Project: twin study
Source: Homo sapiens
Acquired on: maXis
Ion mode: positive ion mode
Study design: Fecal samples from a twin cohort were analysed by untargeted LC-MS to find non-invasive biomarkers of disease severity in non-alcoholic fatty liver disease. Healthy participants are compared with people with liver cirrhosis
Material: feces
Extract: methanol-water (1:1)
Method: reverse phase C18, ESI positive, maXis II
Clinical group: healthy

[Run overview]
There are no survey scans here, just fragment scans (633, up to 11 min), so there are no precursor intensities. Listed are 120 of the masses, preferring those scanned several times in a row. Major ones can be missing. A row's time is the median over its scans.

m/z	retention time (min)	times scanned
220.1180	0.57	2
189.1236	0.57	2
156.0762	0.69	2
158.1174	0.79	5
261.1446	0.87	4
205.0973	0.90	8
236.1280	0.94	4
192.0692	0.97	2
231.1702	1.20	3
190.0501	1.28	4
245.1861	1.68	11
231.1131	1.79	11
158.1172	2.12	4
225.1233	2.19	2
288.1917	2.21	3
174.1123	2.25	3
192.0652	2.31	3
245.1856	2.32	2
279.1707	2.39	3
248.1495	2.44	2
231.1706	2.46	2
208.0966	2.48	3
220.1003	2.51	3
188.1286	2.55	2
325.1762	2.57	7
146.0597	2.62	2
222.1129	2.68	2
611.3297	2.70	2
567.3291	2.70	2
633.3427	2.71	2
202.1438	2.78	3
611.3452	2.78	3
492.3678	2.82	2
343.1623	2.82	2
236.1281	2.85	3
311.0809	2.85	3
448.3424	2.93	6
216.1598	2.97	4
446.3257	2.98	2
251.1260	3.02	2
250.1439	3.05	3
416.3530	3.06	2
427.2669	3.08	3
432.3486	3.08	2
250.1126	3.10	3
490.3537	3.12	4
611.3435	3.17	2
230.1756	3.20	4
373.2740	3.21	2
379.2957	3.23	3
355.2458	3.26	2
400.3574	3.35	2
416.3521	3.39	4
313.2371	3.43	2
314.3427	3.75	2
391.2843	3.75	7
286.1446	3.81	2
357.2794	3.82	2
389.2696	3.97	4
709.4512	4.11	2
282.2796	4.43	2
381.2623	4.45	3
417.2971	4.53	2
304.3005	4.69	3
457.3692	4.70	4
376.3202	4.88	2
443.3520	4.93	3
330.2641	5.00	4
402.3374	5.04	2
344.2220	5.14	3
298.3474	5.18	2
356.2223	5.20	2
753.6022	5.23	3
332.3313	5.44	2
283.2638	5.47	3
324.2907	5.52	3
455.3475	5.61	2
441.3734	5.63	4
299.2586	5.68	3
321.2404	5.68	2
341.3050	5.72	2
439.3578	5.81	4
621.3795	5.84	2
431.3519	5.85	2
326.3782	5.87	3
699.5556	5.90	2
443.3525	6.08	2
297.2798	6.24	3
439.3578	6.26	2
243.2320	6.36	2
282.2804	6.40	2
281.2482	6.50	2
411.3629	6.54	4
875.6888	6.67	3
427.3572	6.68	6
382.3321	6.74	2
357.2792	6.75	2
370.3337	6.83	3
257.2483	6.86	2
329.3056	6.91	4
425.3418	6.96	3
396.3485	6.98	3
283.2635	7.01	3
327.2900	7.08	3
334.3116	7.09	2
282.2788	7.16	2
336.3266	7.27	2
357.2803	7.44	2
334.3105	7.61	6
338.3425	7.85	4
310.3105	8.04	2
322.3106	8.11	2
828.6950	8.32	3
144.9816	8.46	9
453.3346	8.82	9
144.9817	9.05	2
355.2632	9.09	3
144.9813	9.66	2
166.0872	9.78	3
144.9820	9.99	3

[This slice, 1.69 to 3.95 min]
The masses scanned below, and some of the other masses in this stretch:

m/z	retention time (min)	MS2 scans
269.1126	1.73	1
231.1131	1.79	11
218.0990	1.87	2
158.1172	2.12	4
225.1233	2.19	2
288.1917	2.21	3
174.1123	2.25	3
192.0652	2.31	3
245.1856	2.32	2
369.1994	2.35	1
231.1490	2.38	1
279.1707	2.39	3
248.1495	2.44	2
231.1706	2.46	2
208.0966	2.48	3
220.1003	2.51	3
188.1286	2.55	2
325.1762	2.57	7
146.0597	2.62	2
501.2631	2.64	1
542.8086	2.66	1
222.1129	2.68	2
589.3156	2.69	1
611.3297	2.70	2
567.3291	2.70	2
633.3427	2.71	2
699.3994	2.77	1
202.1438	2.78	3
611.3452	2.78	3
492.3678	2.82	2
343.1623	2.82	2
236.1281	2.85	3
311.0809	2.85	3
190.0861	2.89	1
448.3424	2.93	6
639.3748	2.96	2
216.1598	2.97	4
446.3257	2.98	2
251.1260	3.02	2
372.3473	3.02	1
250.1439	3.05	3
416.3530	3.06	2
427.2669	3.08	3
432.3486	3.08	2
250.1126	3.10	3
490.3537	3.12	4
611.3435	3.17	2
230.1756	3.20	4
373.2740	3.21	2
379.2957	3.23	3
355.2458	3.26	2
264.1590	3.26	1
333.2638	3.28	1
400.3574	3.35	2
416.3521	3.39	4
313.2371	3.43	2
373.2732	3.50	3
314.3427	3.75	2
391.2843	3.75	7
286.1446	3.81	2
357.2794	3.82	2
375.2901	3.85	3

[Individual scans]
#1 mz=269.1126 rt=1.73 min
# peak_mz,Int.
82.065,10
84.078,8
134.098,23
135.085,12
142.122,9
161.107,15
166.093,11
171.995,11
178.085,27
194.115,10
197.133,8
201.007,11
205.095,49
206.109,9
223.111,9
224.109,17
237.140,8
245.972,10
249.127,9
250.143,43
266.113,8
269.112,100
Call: Tentative composition C12H17N2O5+. This scan alone may not settle the call.

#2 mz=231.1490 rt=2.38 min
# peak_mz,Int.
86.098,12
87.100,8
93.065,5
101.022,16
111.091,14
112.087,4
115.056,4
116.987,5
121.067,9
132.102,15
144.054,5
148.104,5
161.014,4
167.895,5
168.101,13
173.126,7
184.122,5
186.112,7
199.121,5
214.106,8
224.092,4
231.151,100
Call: Fragments with one fitting formula: 111.091 C6H11N2+. Formula: undetermined. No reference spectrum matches.

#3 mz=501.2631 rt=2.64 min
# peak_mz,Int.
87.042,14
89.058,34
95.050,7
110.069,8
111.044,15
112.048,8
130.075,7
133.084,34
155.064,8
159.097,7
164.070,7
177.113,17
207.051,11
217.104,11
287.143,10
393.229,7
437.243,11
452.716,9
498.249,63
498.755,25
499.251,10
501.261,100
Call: Fragments with one fitting formula: 111.044 C6H7O2+, 95.050 C6H7O+. Formula: undetermined. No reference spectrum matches.

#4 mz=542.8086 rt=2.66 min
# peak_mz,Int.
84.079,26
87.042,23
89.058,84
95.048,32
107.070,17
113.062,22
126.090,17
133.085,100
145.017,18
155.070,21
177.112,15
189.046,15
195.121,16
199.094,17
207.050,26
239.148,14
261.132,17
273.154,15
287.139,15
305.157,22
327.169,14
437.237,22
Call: Fragments with one fitting formula: 155.070 C8H11O3+, 107.070 C4H11O3+. Formula: undetermined. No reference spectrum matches.

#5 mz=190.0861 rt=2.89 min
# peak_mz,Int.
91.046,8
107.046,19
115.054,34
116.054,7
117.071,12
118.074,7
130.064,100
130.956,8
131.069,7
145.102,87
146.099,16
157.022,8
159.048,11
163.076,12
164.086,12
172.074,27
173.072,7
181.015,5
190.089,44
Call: Ion C11H12NO2+, likely [M+H]+ of C11H11NO2; structure open. Estimated probability 0.89.
Peaks: 115.054 C9H7+ (loss of C2H5NO2) | 130.064 C9H8N+ (loss of C2H4O2) | 163.076 C10H11O2+ (loss of HCN) | 172.074 C11H10NO+ (loss of H2O)

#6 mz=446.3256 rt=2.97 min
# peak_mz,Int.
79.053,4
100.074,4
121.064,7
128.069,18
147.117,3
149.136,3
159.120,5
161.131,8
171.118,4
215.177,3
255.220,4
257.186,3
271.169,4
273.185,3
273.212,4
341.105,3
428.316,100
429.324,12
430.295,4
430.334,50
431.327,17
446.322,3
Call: Ion formula C27H44NO4+; adduct and structure open. This scan alone may not settle the call. Estimated probability 0.94.
Possible structures for C27H43NO4 [M+H]+ (probability): Imperialine beta-N-oxide, CC1CCC2C(C)(O)C3CCC4C(CC5C4CC(=O)C4CC(O)CCC45C)C3C[N+]2([O-])C1 12% | not listed 88%
Peaks: 121.064 C8H9O+ | 161.131 C12H17+ | 428.316 C27H42NO3+ (loss of H2O) | 429.324 C27H43NO3+• | 446.322 precursor

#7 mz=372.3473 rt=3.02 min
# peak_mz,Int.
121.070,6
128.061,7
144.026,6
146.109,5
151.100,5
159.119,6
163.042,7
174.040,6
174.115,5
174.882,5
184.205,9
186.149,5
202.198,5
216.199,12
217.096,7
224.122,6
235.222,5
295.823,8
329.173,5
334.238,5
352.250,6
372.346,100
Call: Tentative composition C22H46NO3+.

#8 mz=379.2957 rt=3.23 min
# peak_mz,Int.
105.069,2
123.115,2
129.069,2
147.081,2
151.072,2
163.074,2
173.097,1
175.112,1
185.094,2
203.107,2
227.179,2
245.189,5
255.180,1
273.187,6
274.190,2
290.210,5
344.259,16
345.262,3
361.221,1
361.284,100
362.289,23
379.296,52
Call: Ion C22H39N2O3+, likely [M+H]+ of C22H38N2O3; structure open. Estimated probability 0.79.
Peaks: 245.189 C17H25O+ | 290.210 C18H28NO2+ (loss of C4H11NO) | 344.259 C22H34NO2+ (loss of H2O + NH3) | 361.284 C22H37N2O2+ (loss of H2O) | 379.296 precursor

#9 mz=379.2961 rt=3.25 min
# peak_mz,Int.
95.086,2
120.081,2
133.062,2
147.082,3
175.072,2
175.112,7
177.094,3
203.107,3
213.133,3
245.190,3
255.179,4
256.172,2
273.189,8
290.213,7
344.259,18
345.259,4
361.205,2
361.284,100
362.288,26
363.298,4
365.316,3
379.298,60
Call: Losses from the precursor: H2O to 361.284, H2O + NH3 to 344.259. Formula candidates: C22H39N2O3+ 0.72; C20H44O4P+ 0.24. If right, neutral C22H38N2O3, [M+H]+. Assuming C22H39N2O3+: assigned ions: 361.284 C22H37N2O2+, 344.259 C22H34NO2+, 175.112 C12H15O+. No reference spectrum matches.

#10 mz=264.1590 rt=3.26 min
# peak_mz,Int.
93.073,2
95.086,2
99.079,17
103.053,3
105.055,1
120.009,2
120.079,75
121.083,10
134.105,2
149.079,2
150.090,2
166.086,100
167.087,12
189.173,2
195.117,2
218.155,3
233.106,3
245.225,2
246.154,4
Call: Ion formula C15H22NO3+; adduct and structure open. This scan alone may not settle the call.

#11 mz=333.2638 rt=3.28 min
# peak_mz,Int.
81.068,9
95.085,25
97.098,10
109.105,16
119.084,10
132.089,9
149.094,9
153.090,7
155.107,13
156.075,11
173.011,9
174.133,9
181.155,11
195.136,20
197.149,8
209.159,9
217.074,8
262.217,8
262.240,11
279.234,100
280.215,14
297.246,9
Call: Ion formula C18H37O5+; adduct and structure open. This scan alone may not settle the call.

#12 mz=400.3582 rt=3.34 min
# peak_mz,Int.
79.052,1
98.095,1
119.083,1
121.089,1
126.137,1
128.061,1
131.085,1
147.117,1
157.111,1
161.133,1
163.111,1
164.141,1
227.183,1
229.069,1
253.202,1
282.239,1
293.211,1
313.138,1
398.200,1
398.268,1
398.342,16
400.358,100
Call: Tentative composition C27H46NO+. This scan alone may not settle the call.

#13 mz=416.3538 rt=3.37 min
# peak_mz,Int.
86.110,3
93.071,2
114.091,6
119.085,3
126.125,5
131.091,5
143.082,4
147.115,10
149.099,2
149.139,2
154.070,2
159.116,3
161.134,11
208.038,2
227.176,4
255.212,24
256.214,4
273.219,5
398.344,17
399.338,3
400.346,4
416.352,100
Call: Ion formula C27H46NO2+; adduct and structure open.

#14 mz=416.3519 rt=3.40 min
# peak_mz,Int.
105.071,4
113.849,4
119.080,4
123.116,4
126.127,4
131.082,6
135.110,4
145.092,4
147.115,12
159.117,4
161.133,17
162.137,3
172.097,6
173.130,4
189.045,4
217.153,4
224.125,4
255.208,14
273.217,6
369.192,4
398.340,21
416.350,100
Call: [M+H]+ of C27H45NO2; best candidate, uncertain: Tomatidine, CC1CCC2(NC1)OC1CC3C4CCC5CC(O)CCC5(C)C4CCC3(C)C1C2C.

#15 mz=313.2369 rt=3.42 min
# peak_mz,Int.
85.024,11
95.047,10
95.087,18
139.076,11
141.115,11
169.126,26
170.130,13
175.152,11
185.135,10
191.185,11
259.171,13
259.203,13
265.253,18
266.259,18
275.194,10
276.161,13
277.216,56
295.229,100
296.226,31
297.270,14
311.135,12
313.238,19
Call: Tentative composition C18H33O4+.

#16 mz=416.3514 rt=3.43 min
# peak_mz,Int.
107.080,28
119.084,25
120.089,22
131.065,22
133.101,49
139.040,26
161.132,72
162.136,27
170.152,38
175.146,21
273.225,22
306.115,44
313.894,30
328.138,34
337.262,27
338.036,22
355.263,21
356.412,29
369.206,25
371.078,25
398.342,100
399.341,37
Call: Fragments with one fitting formula: 161.132 C12H17+, 133.101 C10H13+. Formula candidates: C27H46NO2+ 0.38. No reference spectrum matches.

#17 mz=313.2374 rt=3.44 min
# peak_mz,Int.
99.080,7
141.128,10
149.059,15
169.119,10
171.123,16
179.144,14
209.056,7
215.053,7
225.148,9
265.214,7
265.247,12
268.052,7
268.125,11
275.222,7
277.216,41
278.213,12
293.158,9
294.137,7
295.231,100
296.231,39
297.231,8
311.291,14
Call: Ion C18H33O4+, likely [M+H]+ of C18H32O4; structure open.

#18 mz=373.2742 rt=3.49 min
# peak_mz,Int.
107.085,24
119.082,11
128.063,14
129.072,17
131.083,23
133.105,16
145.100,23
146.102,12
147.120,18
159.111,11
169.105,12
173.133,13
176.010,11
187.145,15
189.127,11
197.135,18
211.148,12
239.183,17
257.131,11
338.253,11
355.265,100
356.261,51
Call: Ion formula C24H37O3+; adduct and structure open. Some main peaks are unassigned, so the spectrum may be mixed.

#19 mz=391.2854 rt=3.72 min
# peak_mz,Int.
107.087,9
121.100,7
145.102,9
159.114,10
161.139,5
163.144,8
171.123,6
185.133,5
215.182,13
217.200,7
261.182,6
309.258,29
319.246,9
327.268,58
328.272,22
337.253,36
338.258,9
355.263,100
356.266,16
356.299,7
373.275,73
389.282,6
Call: Ion formula C24H39O4+; adduct and structure open. This scan alone may not settle the call. Estimated probability 0.95.
Possible structures for C24H38O4 [M+H]+ (probability): 12-Ketolithocholic acid, CC(CCC(=O)O)C1CCC2C3CCC4CC(O)CCC4(C)C3CC(=O)C12C 7% | 3beta-Hydroxy-11-oxo-5beta-cholan-24-oic Acid, CC(CCC(=O)O)C1CCC2C3CCC4CC(O)CCC4(C)C3C(=O)CC12C 5% | not listed 88%
Peaks: 121.100 C9H13+ | 309.258 C23H33+ | 327.268 C23H35O+ (loss of CH2O2 + H2O) | 337.253 C24H33O+ (loss of 3 H2O) | 355.263 C24H35O2+ (loss of 2 H2O)

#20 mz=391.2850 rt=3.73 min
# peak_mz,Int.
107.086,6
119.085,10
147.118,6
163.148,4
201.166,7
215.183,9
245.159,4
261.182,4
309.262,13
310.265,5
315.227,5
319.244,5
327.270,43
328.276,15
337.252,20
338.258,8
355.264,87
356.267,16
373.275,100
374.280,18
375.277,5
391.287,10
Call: Ion formula C24H39O4+; adduct and structure open. This scan alone may not settle the call.

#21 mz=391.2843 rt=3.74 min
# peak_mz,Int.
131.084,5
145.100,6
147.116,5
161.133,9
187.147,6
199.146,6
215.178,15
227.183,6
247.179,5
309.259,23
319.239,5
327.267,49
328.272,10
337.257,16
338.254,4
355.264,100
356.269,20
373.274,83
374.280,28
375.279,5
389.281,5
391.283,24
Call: [M+H]+ of C24H38O4; best candidate, uncertain: 12-Ketolithocholic acid, CC(CCC(=O)O)C1CCC2C3CCC4CC(O)CCC4(C)C3CC(=O)C12C. Estimated probability 0.58. Class: Steroids and steroid derivatives.
Possible structures for C24H38O4 [M+H]+ (probability): 12-Ketolithocholic acid, CC(CCC(=O)O)C1CCC2C3CCC4CC(O)CCC4(C)C3CC(=O)C12C 58% | CC(CCC(=O)O)C1CCC2C3CCC4CCCCC4(C)C3C(=O)C(O)C12C 7% | 3beta-Hydroxy-11-oxo-5beta-cholan-24-oic Acid, CC(CCC(=O)O)C1CCC2C3CCC4CC(O)CCC4(C)C3C(=O)CC12C 4% | 3a,7k-chenodeoxy-cholic-acid, CC(CCC(=O)O)C1CCC2C3C(=O)CC4CC(O)CCC4(C)C3CCC12C 4% | 7beta-Hydroxy-12-oxo-5beta-cholan-24-oic Acid, CC(CCC(=O)O)C1CCC2C3C(O)CC4CCCCC4(C)C3CC(=O)C12C 4% | not listed 23%
Peaks: 131.084 C10H11+ | 145.100 C11H13+ | 147.116 C11H15+ | 161.133 C12H17+ | 187.147 C14H19+ | 215.178 C16H23+ | 327.267 C23H35O+ (loss of CH2O2 + H2O) | 355.264 C24H35O2+ (loss of 2 H2O) | 373.274 C24H37O3+ (loss of H2O)

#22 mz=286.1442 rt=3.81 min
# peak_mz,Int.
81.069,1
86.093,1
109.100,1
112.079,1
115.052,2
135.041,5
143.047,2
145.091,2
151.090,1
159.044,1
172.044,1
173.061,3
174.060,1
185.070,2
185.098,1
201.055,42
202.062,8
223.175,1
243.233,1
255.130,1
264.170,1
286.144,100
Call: Ion formula C17H20NO3+; adduct and structure open. This scan alone may not settle the call.

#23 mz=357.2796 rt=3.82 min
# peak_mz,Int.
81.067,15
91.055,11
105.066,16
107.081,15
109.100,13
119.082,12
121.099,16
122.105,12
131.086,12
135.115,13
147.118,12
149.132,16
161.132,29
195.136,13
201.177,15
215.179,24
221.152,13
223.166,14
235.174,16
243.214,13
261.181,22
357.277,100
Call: Ion formula C24H37O2+; adduct and structure open.

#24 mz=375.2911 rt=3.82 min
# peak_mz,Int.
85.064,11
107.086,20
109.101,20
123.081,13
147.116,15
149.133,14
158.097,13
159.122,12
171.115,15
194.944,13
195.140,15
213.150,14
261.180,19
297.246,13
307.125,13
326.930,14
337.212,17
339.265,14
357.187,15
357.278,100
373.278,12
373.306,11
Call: Tentative composition C24H39O3+.

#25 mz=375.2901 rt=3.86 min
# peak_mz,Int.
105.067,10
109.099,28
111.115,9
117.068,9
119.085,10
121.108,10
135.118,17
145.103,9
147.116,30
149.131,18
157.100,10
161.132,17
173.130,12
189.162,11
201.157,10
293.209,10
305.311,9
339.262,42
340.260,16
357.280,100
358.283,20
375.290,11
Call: Ion formula C24H39O3+; adduct and structure open.

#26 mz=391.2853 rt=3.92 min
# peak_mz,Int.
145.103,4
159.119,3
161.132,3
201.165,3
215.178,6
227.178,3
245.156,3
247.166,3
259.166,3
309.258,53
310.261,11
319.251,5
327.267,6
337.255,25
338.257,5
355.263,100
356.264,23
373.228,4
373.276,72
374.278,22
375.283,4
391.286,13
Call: Ion formula C24H39O4+; adduct and structure open. This scan alone may not settle the call. Estimated probability 0.98.
Possible structures for C24H38O4 [M+H]+ (probability): Apocholic acid, CC(CCC(=O)O)C1CCC2=C3CCC4CC(O)CCC4(C)C3CC(O)C21C 6% | 12-Ketolithocholic acid, CC(CCC(=O)O)C1CCC2C3CCC4CC(O)CCC4(C)C3CC(=O)C12C 4% | 12alpha-hydroxy-3-oxo-5beta-cholan-24-oate, CC(CCC(=O)O)C1CCC2C3CCC4CC(=O)CCC4(C)C3CC(O)C12C 3% | not listed 87%
Peaks: 215.178 C16H23+ | 309.258 C23H33+ | 327.267 C23H35O+ (loss of CH2O2 + H2O) | 355.263 C24H35O2+ (loss of 2 H2O) | 391.286 precursor

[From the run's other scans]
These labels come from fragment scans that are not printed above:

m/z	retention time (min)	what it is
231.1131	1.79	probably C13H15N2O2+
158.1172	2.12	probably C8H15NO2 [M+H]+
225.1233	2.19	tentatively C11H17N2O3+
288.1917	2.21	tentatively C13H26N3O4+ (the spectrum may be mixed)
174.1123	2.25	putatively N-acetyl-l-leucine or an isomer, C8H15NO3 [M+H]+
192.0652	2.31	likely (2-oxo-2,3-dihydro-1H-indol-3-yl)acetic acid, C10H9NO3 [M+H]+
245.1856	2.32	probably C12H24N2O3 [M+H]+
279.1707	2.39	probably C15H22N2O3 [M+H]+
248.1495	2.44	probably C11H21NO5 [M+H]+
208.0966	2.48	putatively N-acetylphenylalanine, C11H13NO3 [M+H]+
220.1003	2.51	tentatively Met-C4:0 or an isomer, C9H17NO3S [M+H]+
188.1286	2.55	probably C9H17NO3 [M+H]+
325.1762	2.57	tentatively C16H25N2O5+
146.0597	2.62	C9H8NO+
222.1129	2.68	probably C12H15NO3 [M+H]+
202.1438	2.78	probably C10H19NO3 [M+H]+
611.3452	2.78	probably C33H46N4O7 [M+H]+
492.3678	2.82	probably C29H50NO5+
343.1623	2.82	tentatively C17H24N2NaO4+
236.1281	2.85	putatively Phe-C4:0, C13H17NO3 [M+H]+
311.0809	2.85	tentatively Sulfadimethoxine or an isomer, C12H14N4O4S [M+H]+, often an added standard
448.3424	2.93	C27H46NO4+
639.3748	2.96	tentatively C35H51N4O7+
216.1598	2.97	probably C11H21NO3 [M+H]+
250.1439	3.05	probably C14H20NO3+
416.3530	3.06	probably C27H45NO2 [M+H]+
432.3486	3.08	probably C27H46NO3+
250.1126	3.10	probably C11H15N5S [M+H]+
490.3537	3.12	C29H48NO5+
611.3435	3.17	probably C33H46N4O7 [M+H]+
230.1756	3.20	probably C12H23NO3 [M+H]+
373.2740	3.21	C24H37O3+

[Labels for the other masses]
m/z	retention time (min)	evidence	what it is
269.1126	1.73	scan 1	tentatively C12H17N2O5+
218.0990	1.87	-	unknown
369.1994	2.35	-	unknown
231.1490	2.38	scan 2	unknown
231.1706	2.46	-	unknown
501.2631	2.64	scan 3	unknown
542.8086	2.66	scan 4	unknown
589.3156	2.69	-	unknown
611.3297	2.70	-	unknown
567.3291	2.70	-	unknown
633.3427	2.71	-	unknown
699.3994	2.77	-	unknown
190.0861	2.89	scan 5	probably C11H11NO2 [M+H]+
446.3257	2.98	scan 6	probably C27H44NO4+
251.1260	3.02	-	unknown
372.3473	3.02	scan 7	tentatively C22H46NO3+
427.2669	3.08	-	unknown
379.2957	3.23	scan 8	probably C22H38N2O3 [M+H]+
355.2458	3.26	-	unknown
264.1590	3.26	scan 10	probably C15H22NO3+
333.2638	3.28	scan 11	probably C18H37O5+
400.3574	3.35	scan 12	tentatively C27H46NO+
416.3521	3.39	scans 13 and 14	tentatively Tomatidine, C27H45NO2 [M+H]+
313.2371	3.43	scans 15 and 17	probably C18H32O4 [M+H]+
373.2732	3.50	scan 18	probably C24H37O3+ (the spectrum may be mixed)
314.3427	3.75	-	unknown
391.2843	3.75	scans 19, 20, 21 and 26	tentatively 12-Ketolithocholic acid, C24H38O4 [M+H]+
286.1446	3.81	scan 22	probably C17H20NO3+
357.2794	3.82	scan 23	probably C24H37O2+
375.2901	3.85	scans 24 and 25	tentatively C24H39O3+